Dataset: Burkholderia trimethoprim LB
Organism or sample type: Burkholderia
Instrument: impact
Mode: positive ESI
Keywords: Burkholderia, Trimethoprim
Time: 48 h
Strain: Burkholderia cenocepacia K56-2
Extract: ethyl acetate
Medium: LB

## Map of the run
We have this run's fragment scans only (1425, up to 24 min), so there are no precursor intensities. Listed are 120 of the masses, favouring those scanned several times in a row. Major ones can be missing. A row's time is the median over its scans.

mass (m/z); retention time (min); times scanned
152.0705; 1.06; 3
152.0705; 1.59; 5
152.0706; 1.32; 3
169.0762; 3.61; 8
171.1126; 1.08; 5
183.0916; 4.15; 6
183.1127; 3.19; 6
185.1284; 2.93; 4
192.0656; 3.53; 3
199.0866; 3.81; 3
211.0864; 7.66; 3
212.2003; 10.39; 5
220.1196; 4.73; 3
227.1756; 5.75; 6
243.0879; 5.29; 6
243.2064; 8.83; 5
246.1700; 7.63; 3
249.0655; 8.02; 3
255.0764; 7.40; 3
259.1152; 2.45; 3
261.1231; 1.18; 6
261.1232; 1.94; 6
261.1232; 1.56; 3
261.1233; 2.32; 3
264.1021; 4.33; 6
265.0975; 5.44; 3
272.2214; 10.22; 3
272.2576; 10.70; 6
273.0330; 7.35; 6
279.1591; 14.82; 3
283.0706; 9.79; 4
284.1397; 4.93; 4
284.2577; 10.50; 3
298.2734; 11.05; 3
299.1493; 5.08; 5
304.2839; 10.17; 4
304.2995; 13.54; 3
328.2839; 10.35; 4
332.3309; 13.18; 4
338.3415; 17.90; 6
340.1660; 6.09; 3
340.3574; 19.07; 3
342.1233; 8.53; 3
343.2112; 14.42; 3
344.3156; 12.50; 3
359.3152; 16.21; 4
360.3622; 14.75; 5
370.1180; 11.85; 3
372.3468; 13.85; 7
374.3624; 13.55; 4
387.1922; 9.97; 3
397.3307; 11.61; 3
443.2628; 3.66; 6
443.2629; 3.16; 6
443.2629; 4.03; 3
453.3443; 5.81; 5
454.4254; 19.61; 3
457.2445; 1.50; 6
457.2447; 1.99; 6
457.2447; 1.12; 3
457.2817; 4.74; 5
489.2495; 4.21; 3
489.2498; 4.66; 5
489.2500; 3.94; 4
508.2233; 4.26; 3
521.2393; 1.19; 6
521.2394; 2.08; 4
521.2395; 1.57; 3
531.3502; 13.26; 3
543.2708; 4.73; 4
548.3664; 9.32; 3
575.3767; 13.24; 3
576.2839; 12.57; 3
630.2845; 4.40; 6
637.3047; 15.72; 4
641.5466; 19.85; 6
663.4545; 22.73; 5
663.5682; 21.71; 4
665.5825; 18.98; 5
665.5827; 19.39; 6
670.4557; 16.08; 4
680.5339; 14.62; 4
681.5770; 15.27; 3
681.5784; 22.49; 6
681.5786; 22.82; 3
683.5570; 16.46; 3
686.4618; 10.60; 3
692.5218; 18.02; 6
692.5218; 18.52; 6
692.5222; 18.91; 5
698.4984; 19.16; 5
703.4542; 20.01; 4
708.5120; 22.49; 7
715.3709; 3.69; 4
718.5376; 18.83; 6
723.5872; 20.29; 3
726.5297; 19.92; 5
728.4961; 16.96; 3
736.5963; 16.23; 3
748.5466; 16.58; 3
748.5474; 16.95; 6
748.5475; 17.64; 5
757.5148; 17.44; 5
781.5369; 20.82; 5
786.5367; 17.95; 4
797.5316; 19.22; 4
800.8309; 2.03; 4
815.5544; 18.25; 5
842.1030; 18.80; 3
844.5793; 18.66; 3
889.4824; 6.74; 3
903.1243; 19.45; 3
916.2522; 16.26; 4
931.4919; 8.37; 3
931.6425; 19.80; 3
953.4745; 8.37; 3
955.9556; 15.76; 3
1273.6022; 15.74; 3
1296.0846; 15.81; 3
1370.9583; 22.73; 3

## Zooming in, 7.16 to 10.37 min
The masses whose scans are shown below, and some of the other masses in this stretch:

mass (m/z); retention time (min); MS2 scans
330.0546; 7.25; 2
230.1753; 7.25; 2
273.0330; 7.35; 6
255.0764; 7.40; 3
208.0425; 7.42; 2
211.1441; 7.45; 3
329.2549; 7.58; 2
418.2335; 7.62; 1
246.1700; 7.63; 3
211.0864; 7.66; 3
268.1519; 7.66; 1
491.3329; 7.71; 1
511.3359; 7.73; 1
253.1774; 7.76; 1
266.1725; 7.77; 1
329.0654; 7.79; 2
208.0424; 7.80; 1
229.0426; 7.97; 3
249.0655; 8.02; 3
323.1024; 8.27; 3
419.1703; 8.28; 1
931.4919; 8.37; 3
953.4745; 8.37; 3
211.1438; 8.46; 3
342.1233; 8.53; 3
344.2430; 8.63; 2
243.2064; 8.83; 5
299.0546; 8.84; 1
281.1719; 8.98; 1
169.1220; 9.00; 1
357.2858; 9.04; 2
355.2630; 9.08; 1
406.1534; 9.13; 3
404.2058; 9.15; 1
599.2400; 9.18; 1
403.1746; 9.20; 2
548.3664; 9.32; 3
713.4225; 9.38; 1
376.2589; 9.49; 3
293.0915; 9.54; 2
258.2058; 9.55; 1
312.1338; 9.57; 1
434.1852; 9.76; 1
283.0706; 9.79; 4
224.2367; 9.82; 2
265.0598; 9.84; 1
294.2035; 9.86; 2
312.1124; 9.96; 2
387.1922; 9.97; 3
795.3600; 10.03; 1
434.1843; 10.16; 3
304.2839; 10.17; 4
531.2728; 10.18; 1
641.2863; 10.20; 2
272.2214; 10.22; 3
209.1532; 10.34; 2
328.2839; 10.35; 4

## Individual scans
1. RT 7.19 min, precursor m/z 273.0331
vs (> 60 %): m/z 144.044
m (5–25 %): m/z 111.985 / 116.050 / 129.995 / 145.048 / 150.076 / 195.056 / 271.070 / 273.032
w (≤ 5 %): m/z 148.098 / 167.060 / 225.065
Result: Likely Indolokine A5, O=C(O)c1csc(C(=O)c2c[nH]c3ccccc23)n1 (C13H8N2O3S, [M+H]+). Class: Indoles and derivatives.
Annotated peaks:
  111.985 C4H2NOS+
  116.050 C8H6N+ (piece *c1c[nH]c2ccccc12)
  129.995 C4H4NO2S+ (piece *c1nc(C(=O)O)cs1)
  144.044 C9H6NO+ (piece *C(=O)c1c[nH]c2ccccc12)
  167.060 C11H7N2+
  195.056 C12H7N2O+ (CH2O2S lost)
  225.065 C13H9N2O2+ (OS lost)
  273.032 precursor
Ranked candidates for C13H8N2O3S [M+H]+:
  Indolokine A5, O=C(O)c1csc(C(=O)c2c[nH]c3ccccc23)n1 (0.72)
  1H-indole-3-carbonyl 1,3-thiazole-4-carboxylate, O=C(OC(=O)c1c[nH]c2ccccc12)c1cscn1 (0.03)
  other (0.25)

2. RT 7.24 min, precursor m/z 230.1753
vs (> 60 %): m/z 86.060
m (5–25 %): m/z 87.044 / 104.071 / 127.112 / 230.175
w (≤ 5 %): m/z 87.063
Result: C12H24NO3+; most likely C12H23NO3 as [M+H]+. No structure assigned. Class: Carboxylic acids and derivatives.
Annotated peaks:
  86.060 C4H8NO+
  87.044 C4H7O2+
  104.071 C4H10NO2+
  127.112 C8H15O+
  230.175 precursor
Ranked candidates for C12H23NO3 [M+H]+:
  GABA-C8:0, CCCCCCCC(=O)NCCCC(=O)O (0.23)
  Gly-C10:0, CCCCCCCCCC(=O)NCC(=O)O (0.04)
  other (0.73)

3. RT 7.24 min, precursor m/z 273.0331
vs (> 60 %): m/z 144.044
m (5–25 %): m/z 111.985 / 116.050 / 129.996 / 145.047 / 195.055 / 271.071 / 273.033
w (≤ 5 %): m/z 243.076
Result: Likely Indolokine A5, O=C(O)c1csc(C(=O)c2c[nH]c3ccccc23)n1 (C13H8N2O3S, [M+H]+). Class: Indoles and derivatives.
Annotated peaks:
  111.985 C4H2NOS+
  116.050 C8H6N+ (piece *c1c[nH]c2ccccc12)
  129.996 C4H4NO2S+ (piece *c1nc(C(=O)O)cs1)
  144.044 C9H6NO+ (piece *C(=O)c1c[nH]c2ccccc12)
  195.055 C12H7N2O+ (CH2O2S lost)
  273.033 precursor
Ranked candidates for C13H8N2O3S [M+H]+:
  Indolokine A5, O=C(O)c1csc(C(=O)c2c[nH]c3ccccc23)n1 (0.73)
  1H-indole-3-carbonyl 1,3-thiazole-4-carboxylate, O=C(OC(=O)c1c[nH]c2ccccc12)c1cscn1 (0.03)
  other (0.24)

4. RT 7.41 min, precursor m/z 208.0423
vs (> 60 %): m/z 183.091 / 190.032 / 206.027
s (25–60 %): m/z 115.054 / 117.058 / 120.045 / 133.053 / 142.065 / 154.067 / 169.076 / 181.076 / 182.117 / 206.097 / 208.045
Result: Ion formula probably C10H10NO2S+.

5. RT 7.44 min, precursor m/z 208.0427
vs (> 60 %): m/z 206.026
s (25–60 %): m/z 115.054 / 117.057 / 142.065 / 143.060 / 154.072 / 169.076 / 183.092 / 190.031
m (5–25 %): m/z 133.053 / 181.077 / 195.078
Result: Ion formula probably C10H10NO2S+.

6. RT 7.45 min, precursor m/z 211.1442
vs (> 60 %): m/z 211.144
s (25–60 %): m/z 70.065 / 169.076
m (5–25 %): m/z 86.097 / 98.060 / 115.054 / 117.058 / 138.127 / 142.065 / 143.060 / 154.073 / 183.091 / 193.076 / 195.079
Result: The ion is C11H19N2O2+. Class: Carboxylic acids and derivatives.
Annotated peaks:
  70.065 C4H8N+
  86.097 C5H12N+
  98.060 C5H8NO+
  115.054 C9H7+
  117.058 C8H7N+•
  138.127 C9H16N+ (C2H3NO2 lost)
  154.073 C7H10N2O2+•
  211.144 precursor

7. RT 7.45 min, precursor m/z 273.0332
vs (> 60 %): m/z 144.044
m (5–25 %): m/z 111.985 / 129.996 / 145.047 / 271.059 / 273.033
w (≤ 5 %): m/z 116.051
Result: Likely Indolokine A5, O=C(O)c1csc(C(=O)c2c[nH]c3ccccc23)n1 (C13H8N2O3S, [M+H]+). Class: Indoles and derivatives.
Annotated peaks:
  111.985 C4H2NOS+
  129.996 C4H4NO2S+ (piece *c1nc(C(=O)O)cs1)
  144.044 C9H6NO+ (piece *C(=O)c1c[nH]c2ccccc12)
  273.033 precursor
Ranked candidates for C13H8N2O3S [M+H]+:
  Indolokine A5, O=C(O)c1csc(C(=O)c2c[nH]c3ccccc23)n1 (0.74)
  1H-indole-3-carbonyl 1,3-thiazole-4-carboxylate, O=C(OC(=O)c1c[nH]c2ccccc12)c1cscn1 (0.03)
  other (0.23)

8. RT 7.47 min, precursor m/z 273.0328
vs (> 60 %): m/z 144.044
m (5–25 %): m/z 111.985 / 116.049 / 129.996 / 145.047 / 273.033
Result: Likely Indolokine A5, O=C(O)c1csc(C(=O)c2c[nH]c3ccccc23)n1 (C13H8N2O3S, [M+H]+). Class: Indoles and derivatives.
Annotated peaks:
  111.985 C4H2NOS+
  116.049 C8H6N+ (piece *c1c[nH]c2ccccc12)
  129.996 C4H4NO2S+ (piece *c1nc(C(=O)O)cs1)
  144.044 C9H6NO+ (piece *C(=O)c1c[nH]c2ccccc12)
  273.033 precursor
Ranked candidates for C13H8N2O3S [M+H]+:
  Indolokine A5, O=C(O)c1csc(C(=O)c2c[nH]c3ccccc23)n1 (0.74)
  1H-indole-3-carbonyl 1,3-thiazole-4-carboxylate, O=C(OC(=O)c1c[nH]c2ccccc12)c1cscn1 (0.03)
  other (0.23)

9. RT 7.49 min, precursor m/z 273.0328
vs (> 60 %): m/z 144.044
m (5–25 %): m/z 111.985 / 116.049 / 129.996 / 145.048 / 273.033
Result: Likely Indolokine A5, O=C(O)c1csc(C(=O)c2c[nH]c3ccccc23)n1 (C13H8N2O3S, [M+H]+). Class: Indoles and derivatives.
Annotated peaks:
  111.985 C4H2NOS+
  116.049 C8H6N+ (piece *c1c[nH]c2ccccc12)
  129.996 C4H4NO2S+ (piece *c1nc(C(=O)O)cs1)
  144.044 C9H6NO+ (piece *C(=O)c1c[nH]c2ccccc12)
  273.033 precursor
Ranked candidates for C13H8N2O3S [M+H]+:
  Indolokine A5, O=C(O)c1csc(C(=O)c2c[nH]c3ccccc23)n1 (0.74)
  1H-indole-3-carbonyl 1,3-thiazole-4-carboxylate, O=C(OC(=O)c1c[nH]c2ccccc12)c1cscn1 (0.03)
  other (0.23)

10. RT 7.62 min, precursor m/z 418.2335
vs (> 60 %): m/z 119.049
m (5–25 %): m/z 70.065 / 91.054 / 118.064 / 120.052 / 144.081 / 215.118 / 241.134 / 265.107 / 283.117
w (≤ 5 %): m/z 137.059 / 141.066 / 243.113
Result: Low-mass fragments fit 144.081 C10H10N+, 118.064 C8H8N+, 91.054 C7H7+, 70.065 C4H8N+. Tentative formulas, best first: C22H32N3O5+, score 0.31. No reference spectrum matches.

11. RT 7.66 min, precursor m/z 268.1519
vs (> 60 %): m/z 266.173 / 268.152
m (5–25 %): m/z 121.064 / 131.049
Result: The ion is C12H23NNaO4+. This ion alone may not settle the call.

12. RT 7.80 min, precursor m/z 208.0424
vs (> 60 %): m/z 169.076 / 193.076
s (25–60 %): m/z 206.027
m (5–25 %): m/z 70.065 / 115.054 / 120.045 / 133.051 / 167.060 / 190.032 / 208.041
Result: Mass differences fit H2O to 190.032. Low-mass fragments fit 115.054 C9H7+, 70.065 C4H8N+. Formula: undetermined. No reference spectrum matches.

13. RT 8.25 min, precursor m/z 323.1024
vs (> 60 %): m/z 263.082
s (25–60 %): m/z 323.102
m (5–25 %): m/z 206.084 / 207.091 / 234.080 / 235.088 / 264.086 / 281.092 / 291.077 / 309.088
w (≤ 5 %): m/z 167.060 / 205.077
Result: [M+H]+ of C18H14N2O4; a weak lead is COC(=O)c1cc2c([nH]c3ccccc32)c(-c2ccc(CO)o2)n1 or something close to it.
Annotated peaks:
  167.060 C11H7N2+
  206.084 C14H10N2+•
  207.091 C14H11N2+
  235.088 C15H11N2O+ (C3H4O3 lost)
  263.082 C16H11N2O2+ (C2H4O2 lost)
  281.092 C16H13N2O3+ (C2H2O lost)
  291.077 C17H11N2O3+ (CH4O lost)
  309.088 C17H13N2O4+ (CH2 lost)
  323.102 precursor
Ranked candidates for C18H14N2O4 [M+H]+:
  COC(=O)c1cc2c([nH]c3ccccc32)c(-c2ccc(CO)o2)n1 (0.37)
  other (0.63)

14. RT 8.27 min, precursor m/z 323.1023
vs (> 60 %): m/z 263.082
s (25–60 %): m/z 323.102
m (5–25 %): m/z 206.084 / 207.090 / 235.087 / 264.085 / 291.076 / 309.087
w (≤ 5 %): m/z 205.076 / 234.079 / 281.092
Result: [M+H]+ of C18H14N2O4; a weak lead is COC(=O)c1cc2c([nH]c3ccccc32)c(-c2ccc(CO)o2)n1 or something close to it.
Annotated peaks:
  205.076 C14H9N2+
  206.084 C14H10N2+•
  207.090 C14H11N2+
  235.087 C15H11N2O+ (C3H4O3 lost)
  263.082 C16H11N2O2+ (C2H4O2 lost)
  291.076 C17H11N2O3+ (CH4O lost)
  309.087 C17H13N2O4+ (CH2 lost)
  323.102 precursor
Ranked candidates for C18H14N2O4 [M+H]+:
  COC(=O)c1cc2c([nH]c3ccccc32)c(-c2ccc(CO)o2)n1 (0.37)
  other (0.63)

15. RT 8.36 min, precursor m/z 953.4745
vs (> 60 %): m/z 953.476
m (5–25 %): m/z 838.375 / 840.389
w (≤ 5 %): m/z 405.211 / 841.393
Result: C48H66N8NaO11+; most likely C48H66N8O11 as [M+Na]+. No structure assigned. Class: Carboxylic acids and derivatives. This ion alone may not settle the call.

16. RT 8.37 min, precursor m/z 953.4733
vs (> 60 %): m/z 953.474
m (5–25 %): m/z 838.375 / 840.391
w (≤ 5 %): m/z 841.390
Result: C48H66N8NaO11+; most likely C48H66N8O11 as [M+Na]+. No structure assigned. Class: Carboxylic acids and derivatives. This ion alone may not settle the call.

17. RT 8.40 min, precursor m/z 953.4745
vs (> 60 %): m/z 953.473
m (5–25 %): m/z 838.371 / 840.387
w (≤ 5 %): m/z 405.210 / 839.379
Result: C48H66N8NaO11+; most likely C48H66N8O11 as [M+Na]+. No structure assigned. Class: Carboxylic acids and derivatives. This ion alone may not settle the call.
Annotated peaks:
  838.371 C42H53N7NaO10+
  953.473 precursor

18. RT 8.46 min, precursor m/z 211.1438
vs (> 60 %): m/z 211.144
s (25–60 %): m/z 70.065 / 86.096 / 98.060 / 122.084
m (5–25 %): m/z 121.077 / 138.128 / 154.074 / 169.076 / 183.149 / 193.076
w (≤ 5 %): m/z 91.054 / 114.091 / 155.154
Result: [M+H]+ of C11H18N2O2; probably Cyclo(proline-leucine), CC(C)CC1NC(=O)C2CCCN2C1=O or a near isomer. Class: Carboxylic acids and derivatives.
Annotated peaks:
  70.065 C4H8N+
  86.096 C5H12N+
  91.054 C7H7+
  98.060 C5H8NO+
  114.091 C6H12NO+ (C5H7NO lost)
  121.077 C7H9N2+ (C4H10O2 lost)
  122.084 C7H10N2+•
  138.128 C9H16N+ (C2H3NO2 lost)
  154.074 C7H10N2O2+•
  155.154 C9H19N2+ (C2O2 lost)
  183.149 C10H19N2O+ (CO lost)
  211.144 precursor

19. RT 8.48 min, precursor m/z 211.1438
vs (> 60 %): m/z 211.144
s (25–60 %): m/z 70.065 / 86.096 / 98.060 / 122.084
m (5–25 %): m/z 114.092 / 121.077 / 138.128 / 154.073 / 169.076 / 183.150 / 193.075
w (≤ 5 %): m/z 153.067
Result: [M+H]+ of C11H18N2O2; a weak lead is Cyclo(proline-leucine), CC(C)CC1NC(=O)C2CCCN2C1=O or something close to it. Class: Carboxylic acids and derivatives.
Annotated peaks:
  70.065 C4H8N+
  86.096 C5H12N+
  98.060 C5H8NO+
  114.092 C6H12NO+ (C5H7NO lost)
  121.077 C7H9N2+ (C4H10O2 lost)
  122.084 C7H10N2+•
  138.128 C9H16N+ (C2H3NO2 lost)
  153.067 C7H9N2O2+ (C4H10 lost)
  154.073 C7H10N2O2+•
  183.150 C10H19N2O+ (CO lost)
  211.144 precursor
Ranked candidates for C11H18N2O2 [M+H]+:
  Cyclo(proline-leucine), CC(C)CC1NC(=O)C2CCCN2C1=O (0.23)
  other (0.77)

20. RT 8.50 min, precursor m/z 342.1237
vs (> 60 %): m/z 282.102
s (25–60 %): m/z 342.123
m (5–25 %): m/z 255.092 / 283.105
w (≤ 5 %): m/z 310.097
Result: [M+H]+ of C21H15N3O2; a weak lead is COC(=O)c1cc2c([nH]c3ccccc32)c(-c2c[nH]c3ccccc23)n1 or something close to it.
Annotated peaks:
  255.092 C18H11N2+ (C3H5NO2 lost)
  282.102 C19H12N3+ (C2H4O2 lost)
  310.097 C20H12N3O+ (CH4O lost)
  342.123 precursor
Ranked candidates for C21H15N3O2 [M+H]+:
  COC(=O)c1cc2c([nH]c3ccccc32)c(-c2c[nH]c3ccccc23)n1 (0.42)
  COC(=O)c1cc2c([nH]c3ccccc32)c(-c2cc3ccccc3[nH]2)n1 (0.17)
  other (0.41)

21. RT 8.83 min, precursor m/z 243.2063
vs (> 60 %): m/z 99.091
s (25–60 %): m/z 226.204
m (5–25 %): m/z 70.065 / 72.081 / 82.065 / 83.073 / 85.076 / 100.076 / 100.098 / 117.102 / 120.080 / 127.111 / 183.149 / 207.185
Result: Ion formula probably C13H27N2O2+.
Annotated peaks:
  70.065 C4H8N+
  72.081 C4H10N+
  82.065 C5H8N+
  85.076 C4H9N2+
  99.091 C5H11N2+
  100.076 C5H10NO+
  117.102 C5H13N2O+
  120.080 C8H10N+
  127.111 C8H15O+
  183.149 C10H19N2O+ (C3H8O lost)
  207.185 C13H23N2+ (2 H2O lost)

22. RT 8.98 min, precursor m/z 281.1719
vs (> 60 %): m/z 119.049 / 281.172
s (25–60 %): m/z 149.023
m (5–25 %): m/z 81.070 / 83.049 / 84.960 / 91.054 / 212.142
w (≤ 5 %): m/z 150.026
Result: Low-mass fragments fit 83.049 C5H7O+, 81.070 C6H9+. Tentative formulas, best first: C14H26NaO4+, score 0.08. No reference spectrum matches.

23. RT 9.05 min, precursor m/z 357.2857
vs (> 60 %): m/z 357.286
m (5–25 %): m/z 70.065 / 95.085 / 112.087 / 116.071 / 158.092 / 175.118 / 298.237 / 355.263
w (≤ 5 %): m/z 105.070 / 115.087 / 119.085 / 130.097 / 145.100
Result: The ion is C18H37N4O3+. Class: Carboxylic acids and derivatives.
Annotated peaks:
  70.065 C4H8N+
  95.085 C7H11+
  105.070 C8H9+
  112.087 C5H10N3+
  115.087 C5H11N2O+
  116.071 C5H10NO2+
  119.085 C9H11+
  130.097 C5H12N3O+
  145.100 C11H13+
  158.092 C6H12N3O2+
  175.118 C6H15N4O2+
  298.237 C17H32NO3+ (CH5N3 lost)
  357.286 precursor

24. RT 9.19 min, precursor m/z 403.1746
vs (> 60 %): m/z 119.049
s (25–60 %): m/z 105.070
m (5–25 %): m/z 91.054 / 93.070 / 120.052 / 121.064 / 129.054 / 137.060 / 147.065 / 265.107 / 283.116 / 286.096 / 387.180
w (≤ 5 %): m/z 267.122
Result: C22H27O7+; most likely C22H26O7 as [M+H]+. No structure assigned. Class: Benzene and substituted derivatives.
Annotated peaks:
  91.054 C7H7+
  93.070 C7H9+
  105.070 C8H9+
  119.049 C8H7O+
  121.064 C8H9O+
  129.054 C6H9O3+
  137.060 C8H9O2+
  147.065 C6H11O4+
  265.107 C14H17O5+
  267.122 C14H19O5+
  283.116 C14H19O6+
Ranked candidates for C22H26O7 [M+H]+:
  Cc1ccc(C2OC3COC(c4ccc(CO)cc4)OC3C(C(O)CO)O2)cc1 (in silico) (0.06)
  Cc1ccc(C2OCC3OC(c4ccc(CO)cc4)OC(C(O)CO)C3O2)cc1 (in silico) (0.04)
  Cc1ccc(C(=O)OCC(O)C(O)C(O)C2COC(c3ccc(C)cc3)O2)cc1 (in silico) (0.04)
  other (0.86)

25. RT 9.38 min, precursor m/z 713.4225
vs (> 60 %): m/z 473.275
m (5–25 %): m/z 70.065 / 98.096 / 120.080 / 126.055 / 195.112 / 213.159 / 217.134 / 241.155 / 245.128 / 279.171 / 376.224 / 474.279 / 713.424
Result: Low-mass fragments fit 120.080 C8H10N+, 98.096 C6H12N+, 70.065 C4H8N+. Formula: undetermined. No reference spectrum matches.

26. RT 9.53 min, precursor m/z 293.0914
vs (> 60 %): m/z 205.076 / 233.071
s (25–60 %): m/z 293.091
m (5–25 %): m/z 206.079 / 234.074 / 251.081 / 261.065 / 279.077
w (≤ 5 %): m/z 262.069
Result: C17H13N2O3+; most likely C17H12N2O3 as [M+H]+. No structure assigned.
Annotated peaks:
  205.076 C14H9N2+ (C3H4O3 lost)
  233.071 C15H9N2O+ (C2H4O2 lost)
  251.081 C15H11N2O2+ (C2H2O lost)
  261.065 C16H9N2O2+ (CH4O lost)
  279.077 C16H11N2O3+ (CH2 lost)
  293.091 precursor
Ranked candidates for C17H12N2O3 [M+H]+:
  Phaitanthrin e, COC(=O)c1c2ccccc2n2c(=O)c3ccccc3[nH]c12 (0.08)
  COC(=O)c1cc(O)c2nccc3c2c1Nc1ccccc1-3 (in silico) (0.07)
  COC(=O)c1cccc2c1[nH]c1c(=O)c3ccccc3[nH]c12 (0.06)
  methyl 1-(furan-3-yl)-9H-pyrido[3,4-b]indole-3-carboxylate, COC(=O)c1cc2c([nH]c3ccccc32)c(-c2ccoc2)n1 (0.04)
  other (0.75)

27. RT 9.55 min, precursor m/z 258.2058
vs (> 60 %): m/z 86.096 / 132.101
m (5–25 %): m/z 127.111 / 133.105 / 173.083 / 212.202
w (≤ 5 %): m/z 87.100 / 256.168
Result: C14H28NO3+; most likely C14H27NO3 as [M+H]+. No structure assigned. Class: Carboxylic acids and derivatives.
Annotated peaks:
  86.096 C5H12N+
  127.111 C8H15O+
  132.101 C6H14NO2+
  212.202 C13H26NO+ (CH2O2 lost)
Ranked candidates for C14H27NO3 [M+H]+:
  Leu-C8:0, CCCCCCCC(=O)NC(CC(C)C)C(=O)O (0.14)
  3-methyl-2-(octanoylamino)pentanoic acid, CCCCCCCC(=O)NC(C(=O)O)C(C)CC (in silico) (0.06)
  other (0.80)

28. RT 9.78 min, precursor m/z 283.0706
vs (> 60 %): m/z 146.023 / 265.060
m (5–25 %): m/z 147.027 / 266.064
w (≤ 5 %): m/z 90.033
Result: C15H11N2O4+; most likely C15H10N2O4 as [M+H]+. No structure assigned. Class: Diazanaphthalenes.
Annotated peaks:
  90.033 C6H4N+
  265.060 C15H9N2O3+ (H2O lost)
Ranked candidates for C15H10N2O4 [M+H]+:
  2-(2,4-dioxo-1H-quinazolin-3-yl)benzoic acid, O=C(O)c1ccccc1-n1c(=O)[nH]c2ccccc2c1=O (0.48)
  other (0.52)

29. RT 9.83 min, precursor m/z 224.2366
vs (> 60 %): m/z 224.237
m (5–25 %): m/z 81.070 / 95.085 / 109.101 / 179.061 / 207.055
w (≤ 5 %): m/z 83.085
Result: The ion is C15H30N+.
Annotated peaks:
  81.070 C6H9+
  83.085 C6H11+
  95.085 C7H11+
  109.101 C8H13+
  224.237 precursor

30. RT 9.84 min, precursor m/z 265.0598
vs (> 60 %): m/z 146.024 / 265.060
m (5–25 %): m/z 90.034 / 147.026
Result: Comes out with scan 28, and the two masses fit one molecule, C15H10N2O4, as [M+H]+ there and [M+H-H2O]+ here. That would make the ion C15H9N2O3+.
Annotated peaks:
  90.034 C6H4N+
  265.060 precursor

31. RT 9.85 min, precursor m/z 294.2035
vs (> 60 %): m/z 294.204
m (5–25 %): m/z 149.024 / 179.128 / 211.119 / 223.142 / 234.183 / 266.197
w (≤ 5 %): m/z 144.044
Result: C15H29NNaO3+; most likely C15H29NO3 as [M+Na]+. No structure assigned.
Annotated peaks:
  234.183 C13H25NNaO+ (C2H4O2 lost)
  294.204 precursor

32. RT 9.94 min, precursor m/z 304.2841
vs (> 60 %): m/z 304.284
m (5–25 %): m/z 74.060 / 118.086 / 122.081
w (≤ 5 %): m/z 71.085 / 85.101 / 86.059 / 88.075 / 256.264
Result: [M+H]+ of C17H37NO3; a weak lead is N,N-bis(2-hydroxyethyl)tridecan-1-amine oxide, CCCCCCCCCCCCC[N+]([O-])(CCO)CCO or something close to it. Class: Organonitrogen compounds.
Annotated peaks:
  71.085 C5H11+
  74.060 C3H8NO+
  85.101 C6H13+
  86.059 C4H8NO+
  88.075 C4H10NO+
  118.086 C5H12NO2+
  122.081 C4H12NO3+
  256.264 C16H34NO+ (CH4O2 lost)
  304.284 precursor

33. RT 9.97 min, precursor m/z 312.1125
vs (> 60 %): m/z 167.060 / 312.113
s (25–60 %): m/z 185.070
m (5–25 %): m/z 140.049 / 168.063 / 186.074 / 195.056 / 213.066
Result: C20H14N3O+; most likely C20H13N3O as [M+H]+. No structure assigned.
Annotated peaks:
  140.049 C10H6N+
  167.060 C11H7N2+
  185.070 C11H9N2O+
  195.056 C12H7N2O+
  312.113 precursor
Ranked candidates for C20H13N3O [M+H]+:
  (1H-Indol-3-yl)(9H-pyrido[3,4-b]indol-1-yl)methanone, O=C(c1c[nH]c2ccccc12)c1nccc2c1[nH]c1ccccc12 (0.50)
  Marinoquinoline F, O=C(c1c[nH]c2ccccc12)c1nc2ccccc2c2cc[nH]c12 (0.12)
  other (0.38)

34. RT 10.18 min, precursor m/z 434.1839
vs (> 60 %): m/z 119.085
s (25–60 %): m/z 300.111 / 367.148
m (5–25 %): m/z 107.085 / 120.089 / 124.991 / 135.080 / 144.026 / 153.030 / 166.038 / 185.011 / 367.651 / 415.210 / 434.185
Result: Low-mass fragments fit 119.085 C9H11+, 107.085 C8H11+. Formula: undetermined. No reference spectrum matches.

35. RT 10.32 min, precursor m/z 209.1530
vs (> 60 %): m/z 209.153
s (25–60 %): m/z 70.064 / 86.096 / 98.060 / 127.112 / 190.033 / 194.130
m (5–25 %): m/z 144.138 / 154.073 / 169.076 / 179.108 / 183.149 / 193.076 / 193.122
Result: Low-mass fragments fit 86.096 C5H12N+. Formula: undetermined. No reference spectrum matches.

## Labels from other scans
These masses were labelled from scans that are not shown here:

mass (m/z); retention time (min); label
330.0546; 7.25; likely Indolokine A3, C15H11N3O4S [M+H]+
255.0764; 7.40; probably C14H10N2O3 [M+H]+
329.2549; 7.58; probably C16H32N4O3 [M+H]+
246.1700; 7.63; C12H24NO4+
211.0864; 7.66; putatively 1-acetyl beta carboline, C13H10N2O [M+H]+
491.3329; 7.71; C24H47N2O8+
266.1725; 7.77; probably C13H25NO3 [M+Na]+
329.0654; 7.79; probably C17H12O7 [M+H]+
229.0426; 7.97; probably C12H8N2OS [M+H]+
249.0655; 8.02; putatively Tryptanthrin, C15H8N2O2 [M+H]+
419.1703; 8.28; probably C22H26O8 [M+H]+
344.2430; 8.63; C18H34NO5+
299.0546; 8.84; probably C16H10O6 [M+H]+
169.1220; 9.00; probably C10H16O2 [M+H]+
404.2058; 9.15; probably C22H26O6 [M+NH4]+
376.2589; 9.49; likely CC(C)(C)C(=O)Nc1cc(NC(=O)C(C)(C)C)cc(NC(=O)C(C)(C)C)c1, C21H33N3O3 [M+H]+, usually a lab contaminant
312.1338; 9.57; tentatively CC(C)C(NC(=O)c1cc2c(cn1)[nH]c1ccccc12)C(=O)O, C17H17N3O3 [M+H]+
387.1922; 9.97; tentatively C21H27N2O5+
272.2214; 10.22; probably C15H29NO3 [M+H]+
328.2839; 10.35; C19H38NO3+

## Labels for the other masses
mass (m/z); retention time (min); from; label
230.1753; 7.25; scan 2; probably C12H23NO3 [M+H]+
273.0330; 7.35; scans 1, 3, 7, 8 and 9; likely Indolokine A5, C13H8N2O3S [M+H]+
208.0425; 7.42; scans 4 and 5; tentatively C10H10NO2S+
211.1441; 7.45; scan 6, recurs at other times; C11H19N2O2+ (perhaps background, or a peak's tail)
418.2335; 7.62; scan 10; unknown
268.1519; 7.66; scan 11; probably C12H23NNaO4+
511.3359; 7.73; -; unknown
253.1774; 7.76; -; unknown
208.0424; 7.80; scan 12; unknown
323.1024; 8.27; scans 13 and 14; tentatively COC(=O)c1cc2c([nH]c3ccccc32)c(-c2ccc(CO)o2)n1 or an isomer, C18H14N2O4 [M+H]+
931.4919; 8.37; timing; probably [M+H]+ of the molecule that gives 953.4745 (C48H66N8O11)
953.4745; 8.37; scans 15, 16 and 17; probably C48H66N8O11 [M+Na]+
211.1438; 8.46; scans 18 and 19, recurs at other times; likely Cyclo(proline-leucine) or an isomer, C11H18N2O2 [M+H]+ (perhaps background, or a peak's tail)
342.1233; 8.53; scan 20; tentatively COC(=O)c1cc2c([nH]c3ccccc32)c(-c2c[nH]c3ccccc23)n1 or an isomer, C21H15N3O2 [M+H]+
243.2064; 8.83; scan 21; tentatively C13H27N2O2+
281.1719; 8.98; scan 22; unknown
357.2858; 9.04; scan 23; C18H37N4O3+
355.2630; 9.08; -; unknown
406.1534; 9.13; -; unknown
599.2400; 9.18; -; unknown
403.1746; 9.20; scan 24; probably C22H26O7 [M+H]+
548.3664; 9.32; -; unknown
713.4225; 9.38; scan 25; unknown
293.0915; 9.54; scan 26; probably C17H12N2O3 [M+H]+
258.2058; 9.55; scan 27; probably C14H27NO3 [M+H]+
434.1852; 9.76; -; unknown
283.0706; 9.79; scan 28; probably C15H10N2O4 [M+H]+
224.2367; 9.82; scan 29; C15H30N+
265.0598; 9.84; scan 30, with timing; probably [M+H-H2O]+ of the molecule that gives 283.0706 (C15H10N2O4)
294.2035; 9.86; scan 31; probably C15H29NO3 [M+Na]+
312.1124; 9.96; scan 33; probably C20H13N3O [M+H]+
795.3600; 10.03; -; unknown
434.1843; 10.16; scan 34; unknown
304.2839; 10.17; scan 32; tentatively N,N-bis(2-hydroxyethyl)tridecan-1-amine oxide or an isomer, C17H37NO3 [M+H]+, usually a lab contaminant
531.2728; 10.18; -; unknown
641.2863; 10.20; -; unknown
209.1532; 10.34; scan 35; unknown

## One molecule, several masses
- At 8.37 min, 2 masses probably come from one molecule, C48H66N8O11: 953.4745 [M+Na]+ and 931.4919 [M+H]+.
- At 9.79 min, 2 masses probably come from one molecule, C15H10N2O4: 283.0706 [M+H]+ and 265.0598 [M+H-H2O]+.